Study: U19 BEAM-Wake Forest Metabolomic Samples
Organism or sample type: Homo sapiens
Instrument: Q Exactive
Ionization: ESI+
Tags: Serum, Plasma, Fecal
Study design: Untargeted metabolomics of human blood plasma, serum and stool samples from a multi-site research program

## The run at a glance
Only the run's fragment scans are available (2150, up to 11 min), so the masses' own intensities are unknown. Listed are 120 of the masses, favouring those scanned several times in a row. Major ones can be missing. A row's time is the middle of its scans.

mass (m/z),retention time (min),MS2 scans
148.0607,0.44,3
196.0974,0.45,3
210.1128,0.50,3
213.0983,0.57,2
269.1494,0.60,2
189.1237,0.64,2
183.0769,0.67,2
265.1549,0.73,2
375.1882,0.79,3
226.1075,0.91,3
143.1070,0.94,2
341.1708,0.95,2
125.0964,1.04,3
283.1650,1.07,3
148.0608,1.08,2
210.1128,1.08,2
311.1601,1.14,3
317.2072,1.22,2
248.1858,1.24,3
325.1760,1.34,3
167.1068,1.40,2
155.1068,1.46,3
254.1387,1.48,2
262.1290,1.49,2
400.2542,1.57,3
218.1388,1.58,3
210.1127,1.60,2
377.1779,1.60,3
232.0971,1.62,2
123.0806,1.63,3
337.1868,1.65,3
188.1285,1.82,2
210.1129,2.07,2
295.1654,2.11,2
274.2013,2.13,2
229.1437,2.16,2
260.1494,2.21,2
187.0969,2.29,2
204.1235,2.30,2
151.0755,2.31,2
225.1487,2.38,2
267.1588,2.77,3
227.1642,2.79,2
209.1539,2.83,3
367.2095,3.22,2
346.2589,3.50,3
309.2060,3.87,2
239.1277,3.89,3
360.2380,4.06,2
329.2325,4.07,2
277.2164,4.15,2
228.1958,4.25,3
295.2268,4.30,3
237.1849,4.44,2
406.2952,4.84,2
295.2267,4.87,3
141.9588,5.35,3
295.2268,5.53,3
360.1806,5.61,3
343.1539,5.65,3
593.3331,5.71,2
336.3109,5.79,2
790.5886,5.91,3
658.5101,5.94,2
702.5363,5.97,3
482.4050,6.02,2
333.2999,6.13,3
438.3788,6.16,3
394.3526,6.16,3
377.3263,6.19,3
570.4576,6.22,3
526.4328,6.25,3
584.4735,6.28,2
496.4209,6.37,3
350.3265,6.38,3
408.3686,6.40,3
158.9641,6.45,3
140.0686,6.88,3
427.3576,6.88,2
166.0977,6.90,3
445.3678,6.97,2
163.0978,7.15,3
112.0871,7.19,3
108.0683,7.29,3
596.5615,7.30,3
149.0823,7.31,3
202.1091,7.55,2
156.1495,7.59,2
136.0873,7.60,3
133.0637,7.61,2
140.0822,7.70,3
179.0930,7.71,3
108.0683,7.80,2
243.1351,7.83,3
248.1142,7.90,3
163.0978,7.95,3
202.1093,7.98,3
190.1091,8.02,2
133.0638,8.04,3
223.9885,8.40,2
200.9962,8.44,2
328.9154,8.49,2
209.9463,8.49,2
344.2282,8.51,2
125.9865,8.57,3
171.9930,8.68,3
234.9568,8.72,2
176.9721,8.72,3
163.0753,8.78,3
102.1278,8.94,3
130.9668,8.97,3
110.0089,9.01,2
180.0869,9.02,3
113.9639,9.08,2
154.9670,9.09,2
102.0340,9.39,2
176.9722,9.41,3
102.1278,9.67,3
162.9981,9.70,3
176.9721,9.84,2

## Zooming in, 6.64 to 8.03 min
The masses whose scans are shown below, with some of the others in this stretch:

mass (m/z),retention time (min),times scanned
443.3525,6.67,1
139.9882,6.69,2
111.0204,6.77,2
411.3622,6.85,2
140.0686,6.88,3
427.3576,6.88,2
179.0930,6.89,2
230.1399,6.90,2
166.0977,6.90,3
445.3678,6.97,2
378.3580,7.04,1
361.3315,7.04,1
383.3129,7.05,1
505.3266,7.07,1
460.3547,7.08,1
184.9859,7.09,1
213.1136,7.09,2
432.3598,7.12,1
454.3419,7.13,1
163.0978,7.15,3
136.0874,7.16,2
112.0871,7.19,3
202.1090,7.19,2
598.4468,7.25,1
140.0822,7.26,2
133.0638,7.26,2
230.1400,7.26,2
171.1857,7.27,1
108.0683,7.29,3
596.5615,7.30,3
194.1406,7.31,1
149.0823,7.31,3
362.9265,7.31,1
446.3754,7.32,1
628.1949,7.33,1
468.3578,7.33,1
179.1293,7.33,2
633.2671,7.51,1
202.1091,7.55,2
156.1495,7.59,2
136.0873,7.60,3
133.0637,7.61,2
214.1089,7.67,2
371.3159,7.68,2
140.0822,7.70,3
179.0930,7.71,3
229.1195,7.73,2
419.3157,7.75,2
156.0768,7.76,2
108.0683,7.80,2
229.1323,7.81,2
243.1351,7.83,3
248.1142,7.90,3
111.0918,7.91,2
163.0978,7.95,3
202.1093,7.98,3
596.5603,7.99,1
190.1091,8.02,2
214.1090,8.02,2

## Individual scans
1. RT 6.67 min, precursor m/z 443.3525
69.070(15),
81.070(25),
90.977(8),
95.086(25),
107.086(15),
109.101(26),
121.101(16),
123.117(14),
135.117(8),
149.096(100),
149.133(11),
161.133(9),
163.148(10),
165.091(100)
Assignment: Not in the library, but it fragments like 11-oxo-alpha-amyrin (CC1CCC2(C)CCC3(C)C(=CC(=O)C4C5(C)CCC(O)C(C)(C)C5CCC43C)C2C1C) offset by +1.9793 = +O -CH2. (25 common, 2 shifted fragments) Ion C29H47O3+, neutral C29H46O3. The formula is firmer than the structure.
Assigned peaks: m/z 69.070 C5H9+; m/z 81.070 C6H9+; m/z 95.086 C7H11+; m/z 107.086 C8H11+; m/z 109.101 C8H13+; m/z 121.101 C9H13+; m/z 123.117 C9H15+; m/z 135.117 C10H15+; m/z 149.096 C10H13O+; m/z 149.133 C11H17+; m/z 161.133 C12H17+; m/z 163.148 C12H19+; m/z 165.091 C10H13O2+

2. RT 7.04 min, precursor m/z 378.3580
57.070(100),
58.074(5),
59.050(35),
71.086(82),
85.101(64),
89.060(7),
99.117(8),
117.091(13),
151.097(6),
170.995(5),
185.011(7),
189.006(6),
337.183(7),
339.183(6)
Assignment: Tentatively 1-[1-(1-dodecoxypropan-2-yloxy)propan-2-yloxy]propan-2-ol, CCCCCCCCCCCCOCC(C)OCC(C)OCC(C)O or a related isomer (C21H44O4, [M+NH4]+). Confidence 0.68. Class: Organooxygen compounds.
Assigned peaks: m/z 57.070 C4H9+; m/z 59.050 C3H7O+; m/z 71.086 C5H11+; m/z 85.101 C6H13+; m/z 99.117 C7H15+; m/z 117.091 C6H13O2+; m/z 151.097 C6H15O4+

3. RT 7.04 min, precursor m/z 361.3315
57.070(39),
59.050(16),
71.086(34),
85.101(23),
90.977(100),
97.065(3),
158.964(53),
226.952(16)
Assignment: Elutes with scan 2, and the two masses fit one molecule, C21H44O4, as [M+NH4]+ there and [M+H]+ here. That would make the ion C21H45O4+.

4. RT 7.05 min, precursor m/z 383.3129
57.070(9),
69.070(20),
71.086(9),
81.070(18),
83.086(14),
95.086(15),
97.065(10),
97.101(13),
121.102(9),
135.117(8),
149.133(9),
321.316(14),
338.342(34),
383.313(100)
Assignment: Elutes with scan 2, and together they fit one molecule, C21H44O4, as [M+NH4]+ there and [M+Na]+ here. The ion is then C21H44NaO4+.
Assigned peaks: m/z 57.070 C4H9+; m/z 69.070 C5H9+; m/z 71.086 C5H11+; m/z 81.070 C6H9+; m/z 83.086 C6H11+; m/z 95.086 C7H11+; m/z 97.065 C6H9O+; m/z 97.101 C7H13+; m/z 121.102 C9H13+; m/z 135.117 C10H15+; m/z 149.133 C11H17+; m/z 383.313 C21H44NaO4+ (precursor)

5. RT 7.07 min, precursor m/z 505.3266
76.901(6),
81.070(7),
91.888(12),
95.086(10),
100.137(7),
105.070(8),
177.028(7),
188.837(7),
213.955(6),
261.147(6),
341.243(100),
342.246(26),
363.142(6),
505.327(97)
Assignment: By mass alone: 105.070 C8H9+, 95.086 C7H11+, 81.070 C6H9+. No formula scored well. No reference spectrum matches.

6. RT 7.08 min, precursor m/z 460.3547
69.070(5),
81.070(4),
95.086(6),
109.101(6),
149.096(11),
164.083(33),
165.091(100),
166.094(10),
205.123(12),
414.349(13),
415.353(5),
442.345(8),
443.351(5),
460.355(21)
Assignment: Losses from the precursor: CH2O2 to 414.349. Candidate ion formulas, none certain: C25H51NO4P+, score 0.81; C27H46N3O3+, score 0.16. If right, neutral C25H50NO4P, [M+H]+. If C25H51NO4P+: assigned ions: 442.345 C25H49NO3P+, 149.096 C10H13O+, 109.101 C8H13+, 95.086 C7H11+, 81.070 C6H9+, 69.070 C5H9+. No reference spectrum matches.

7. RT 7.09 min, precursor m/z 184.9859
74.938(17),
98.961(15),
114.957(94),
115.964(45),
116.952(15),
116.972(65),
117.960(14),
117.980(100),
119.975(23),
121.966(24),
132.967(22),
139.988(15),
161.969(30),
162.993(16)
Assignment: Reads as inorganic or metal-containing ion. This scan alone may not settle the call. Confidence 0.78.

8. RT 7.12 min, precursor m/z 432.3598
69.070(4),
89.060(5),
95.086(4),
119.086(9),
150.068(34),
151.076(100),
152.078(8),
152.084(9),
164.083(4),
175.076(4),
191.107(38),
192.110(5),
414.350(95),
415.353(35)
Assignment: Losses from the precursor: H2O to 414.350. By mass alone: 151.076 C9H11O2+, 119.086 C9H11+. Candidate ion formulas, none certain: C24H51NO3P+, score 0.19; C26H46N3O2+, score 0.10. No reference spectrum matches.

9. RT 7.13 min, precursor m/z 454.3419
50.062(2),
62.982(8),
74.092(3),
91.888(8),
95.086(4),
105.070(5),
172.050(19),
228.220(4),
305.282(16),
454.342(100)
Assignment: By mass alone: 105.070 C8H9+, 95.086 C7H11+. No formula scored well. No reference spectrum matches.

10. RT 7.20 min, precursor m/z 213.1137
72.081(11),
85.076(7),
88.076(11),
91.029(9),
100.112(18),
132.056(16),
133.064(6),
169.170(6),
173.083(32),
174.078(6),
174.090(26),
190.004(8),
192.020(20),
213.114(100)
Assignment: Ion C12H13N4+, likely [M+H]+ of C12H12N4; structure open. This scan alone may not settle the call. Confidence 0.75.
Assigned peaks: m/z 85.076 C4H9N2+; m/z 91.029 C5H3N2+; m/z 132.056 C7H6N3+ (C5H7N lost); m/z 133.064 C7H7N3+•; m/z 173.083 C9H9N4+ (C3H4 lost); m/z 174.090 C9H10N4+•; m/z 213.114 C12H13N4+ (precursor)

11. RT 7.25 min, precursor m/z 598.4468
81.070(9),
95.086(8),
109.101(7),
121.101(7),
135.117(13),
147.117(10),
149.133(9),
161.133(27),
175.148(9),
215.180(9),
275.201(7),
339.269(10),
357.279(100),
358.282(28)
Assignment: Ion C37H60NO5+, likely [M+NH4]+ of C37H56O5; structure open. Confidence 0.75.
Assigned peaks: m/z 81.070 C6H9+; m/z 95.086 C7H11+; m/z 109.101 C8H13+; m/z 121.101 C9H13+; m/z 135.117 C10H15+; m/z 147.117 C11H15+; m/z 149.133 C11H17+; m/z 161.133 C12H17+; m/z 175.148 C13H19+; m/z 215.180 C16H23+; m/z 275.201 C18H27O2+; m/z 339.269 C24H35O+; m/z 357.279 C24H37O2+

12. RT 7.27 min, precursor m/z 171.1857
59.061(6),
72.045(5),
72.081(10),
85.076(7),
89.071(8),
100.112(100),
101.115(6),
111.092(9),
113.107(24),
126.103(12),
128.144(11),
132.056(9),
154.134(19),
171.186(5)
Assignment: Ion C10H23N2+, likely [M+H]+ of C10H22N2; structure open. Confidence 0.87.
Assigned peaks: m/z 59.061 C2H7N2+; m/z 72.081 C4H10N+ (C6H13N lost); m/z 85.076 C4H9N2+ (C6H14 lost); m/z 100.112 C6H14N+ (C4H9N lost); m/z 113.107 C6H13N2+ (C4H10 lost); m/z 128.144 C8H18N+ (C2H5N lost); m/z 171.186 C10H23N2+ (precursor)

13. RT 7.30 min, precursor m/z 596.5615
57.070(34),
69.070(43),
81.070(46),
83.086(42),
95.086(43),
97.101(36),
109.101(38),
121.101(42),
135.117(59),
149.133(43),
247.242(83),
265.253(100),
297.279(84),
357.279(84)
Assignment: Ion C37H74NO4+, likely [M+NH4]+ of C37H70O4; structure open. Confidence 0.98. Class: Fatty Acyls.
Assigned peaks: m/z 57.070 C4H9+; m/z 69.070 C5H9+; m/z 81.070 C6H9+; m/z 83.086 C6H11+; m/z 95.086 C7H11+; m/z 97.101 C7H13+; m/z 109.101 C8H13+; m/z 121.101 C9H13+; m/z 135.117 C10H15+; m/z 149.133 C11H17+; m/z 247.242 C18H31+; m/z 265.253 C18H33O+; m/z 297.279 C19H37O2+

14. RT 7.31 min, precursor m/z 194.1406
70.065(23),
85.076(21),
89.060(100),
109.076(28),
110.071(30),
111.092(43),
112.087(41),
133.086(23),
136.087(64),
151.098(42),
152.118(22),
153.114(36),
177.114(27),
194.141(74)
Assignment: Ion formula probably C9H16N5+. This scan alone may not settle the call. Confidence 0.89.
Assigned peaks: m/z 70.065 C4H8N+; m/z 85.076 C4H9N2+; m/z 109.076 C6H9N2+ (C3H7N3 lost); m/z 110.071 C5H8N3+ (C4H8N2 lost); m/z 111.092 C6H11N2+ (C3H5N3 lost); m/z 112.087 C5H10N3+ (C4H6N2 lost); m/z 136.087 C7H10N3+ (C2H6N2 lost); m/z 151.098 C7H11N4+ (C2H5N lost); m/z 152.118 C8H14N3+ (CH2N2 lost); m/z 153.114 C7H13N4+ (C2H3N lost); m/z 194.141 C9H16N5+ (precursor)

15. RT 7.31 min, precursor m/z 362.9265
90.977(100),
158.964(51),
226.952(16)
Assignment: Reads as salt cluster ion. Confidence 0.94.

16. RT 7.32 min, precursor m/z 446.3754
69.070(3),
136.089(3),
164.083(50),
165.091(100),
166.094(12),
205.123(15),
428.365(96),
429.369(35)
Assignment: Losses from the precursor: H2O to 428.365. Candidate ion formulas, none certain: C27H48N3O2+, score 0.50. If right, neutral C27H47N3O2, [M+H]+. If C27H48N3O2+: peaks explained: 428.365 C27H46N3O+, 205.123 C13H17O2+, 165.091 C10H13O2+. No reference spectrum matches.

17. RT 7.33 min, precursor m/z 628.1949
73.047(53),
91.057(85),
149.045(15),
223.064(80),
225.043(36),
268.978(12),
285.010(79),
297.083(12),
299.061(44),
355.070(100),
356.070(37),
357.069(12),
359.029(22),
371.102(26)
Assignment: Reads as siloxane background ion. Confidence 0.95.

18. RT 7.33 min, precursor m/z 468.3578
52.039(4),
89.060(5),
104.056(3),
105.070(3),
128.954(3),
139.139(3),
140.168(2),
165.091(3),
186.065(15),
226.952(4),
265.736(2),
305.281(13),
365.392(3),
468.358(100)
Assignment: By mass alone: 165.091 C10H13O2+, 105.070 C8H9+, 89.060 C4H9O2+. Often a marker: 89.060 (polyethylene glycol unit); isomers are possible. No formula scored well. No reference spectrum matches.

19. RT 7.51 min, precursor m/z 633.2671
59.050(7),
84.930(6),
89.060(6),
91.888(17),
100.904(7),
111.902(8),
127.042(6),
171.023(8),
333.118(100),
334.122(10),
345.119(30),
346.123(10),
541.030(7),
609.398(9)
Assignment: By mass alone: 89.060 C4H9O2+, 59.050 C3H7O+. No formula scored well. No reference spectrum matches.

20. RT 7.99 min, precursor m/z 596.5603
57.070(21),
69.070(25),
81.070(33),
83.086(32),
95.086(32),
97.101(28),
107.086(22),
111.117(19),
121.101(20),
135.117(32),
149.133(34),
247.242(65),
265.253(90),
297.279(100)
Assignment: Ion C37H74NO4+, likely [M+NH4]+ of C37H70O4; structure open. Confidence 0.98. Class: Fatty Acyls.
Assigned peaks: m/z 57.070 C4H9+; m/z 69.070 C5H9+; m/z 81.070 C6H9+; m/z 83.086 C6H11+; m/z 95.086 C7H11+; m/z 97.101 C7H13+; m/z 107.086 C8H11+; m/z 111.117 C8H15+; m/z 121.101 C9H13+; m/z 135.117 C10H15+; m/z 149.133 C11H17+; m/z 247.242 C18H31+; m/z 265.253 C18H33O+; m/z 297.279 C19H37O2+

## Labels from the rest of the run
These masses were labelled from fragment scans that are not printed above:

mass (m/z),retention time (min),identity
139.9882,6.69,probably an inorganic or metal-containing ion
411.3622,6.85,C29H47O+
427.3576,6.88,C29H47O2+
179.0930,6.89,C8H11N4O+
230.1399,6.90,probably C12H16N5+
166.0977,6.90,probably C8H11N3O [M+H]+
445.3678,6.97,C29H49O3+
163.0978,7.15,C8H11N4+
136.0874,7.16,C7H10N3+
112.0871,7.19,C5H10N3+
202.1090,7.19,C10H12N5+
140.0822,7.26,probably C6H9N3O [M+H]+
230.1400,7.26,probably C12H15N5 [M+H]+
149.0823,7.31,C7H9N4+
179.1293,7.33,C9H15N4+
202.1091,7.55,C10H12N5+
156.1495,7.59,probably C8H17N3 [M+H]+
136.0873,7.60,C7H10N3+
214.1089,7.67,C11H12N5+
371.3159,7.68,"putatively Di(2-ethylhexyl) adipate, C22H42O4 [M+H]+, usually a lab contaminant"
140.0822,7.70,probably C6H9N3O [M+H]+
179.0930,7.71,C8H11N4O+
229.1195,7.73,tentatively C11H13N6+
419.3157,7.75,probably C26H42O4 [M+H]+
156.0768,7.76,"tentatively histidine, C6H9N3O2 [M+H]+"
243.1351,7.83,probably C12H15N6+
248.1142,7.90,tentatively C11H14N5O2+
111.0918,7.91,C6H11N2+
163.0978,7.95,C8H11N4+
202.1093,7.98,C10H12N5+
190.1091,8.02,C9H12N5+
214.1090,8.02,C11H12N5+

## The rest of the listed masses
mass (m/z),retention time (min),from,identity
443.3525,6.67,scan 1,C29H47O3+
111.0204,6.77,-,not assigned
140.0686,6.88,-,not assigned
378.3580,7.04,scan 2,"tentatively 1-[1-(1-dodecoxypropan-2-yloxy)propan-2-yloxy]propan-2-ol or an isomer, C21H44O4 [M+NH4]+, usually a lab contaminant"
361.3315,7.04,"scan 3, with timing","probably [M+H]+ of the molecule that gives 378.3580 (C21H44O4), usually a lab contaminant"
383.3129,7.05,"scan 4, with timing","probably [M+Na]+ of the molecule that gives 378.3580 (C21H44O4), usually a lab contaminant"
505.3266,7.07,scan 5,not assigned
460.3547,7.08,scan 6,not assigned
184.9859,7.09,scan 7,probably an inorganic or metal-containing ion
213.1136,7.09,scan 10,probably C12H12N4 [M+H]+
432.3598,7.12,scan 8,not assigned
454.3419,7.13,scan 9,not assigned
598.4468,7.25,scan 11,probably C37H56O5 [M+NH4]+
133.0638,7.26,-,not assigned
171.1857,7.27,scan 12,probably C10H22N2 [M+H]+
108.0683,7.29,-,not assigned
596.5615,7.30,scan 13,probably C37H70O4 [M+NH4]+
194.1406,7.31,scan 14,tentatively C9H16N5+
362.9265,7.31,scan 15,probably a salt cluster ion
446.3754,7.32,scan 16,not assigned
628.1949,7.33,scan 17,probably a siloxane background ion
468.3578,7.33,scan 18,not assigned
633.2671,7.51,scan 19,not assigned
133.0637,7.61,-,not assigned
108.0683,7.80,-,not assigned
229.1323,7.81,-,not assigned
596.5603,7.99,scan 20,probably C37H70O4 [M+NH4]+

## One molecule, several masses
- At 7.04 min, 3 masses probably come from one molecule, tentatively 1-[1-(1-dodecoxypropan-2-yloxy)propan-2-yloxy]propan-2-ol or an isomer (C21H44O4), usually a lab contaminant: 378.3580 [M+NH4]+, 361.3315 [M+H]+ and 383.3129 [M+Na]+.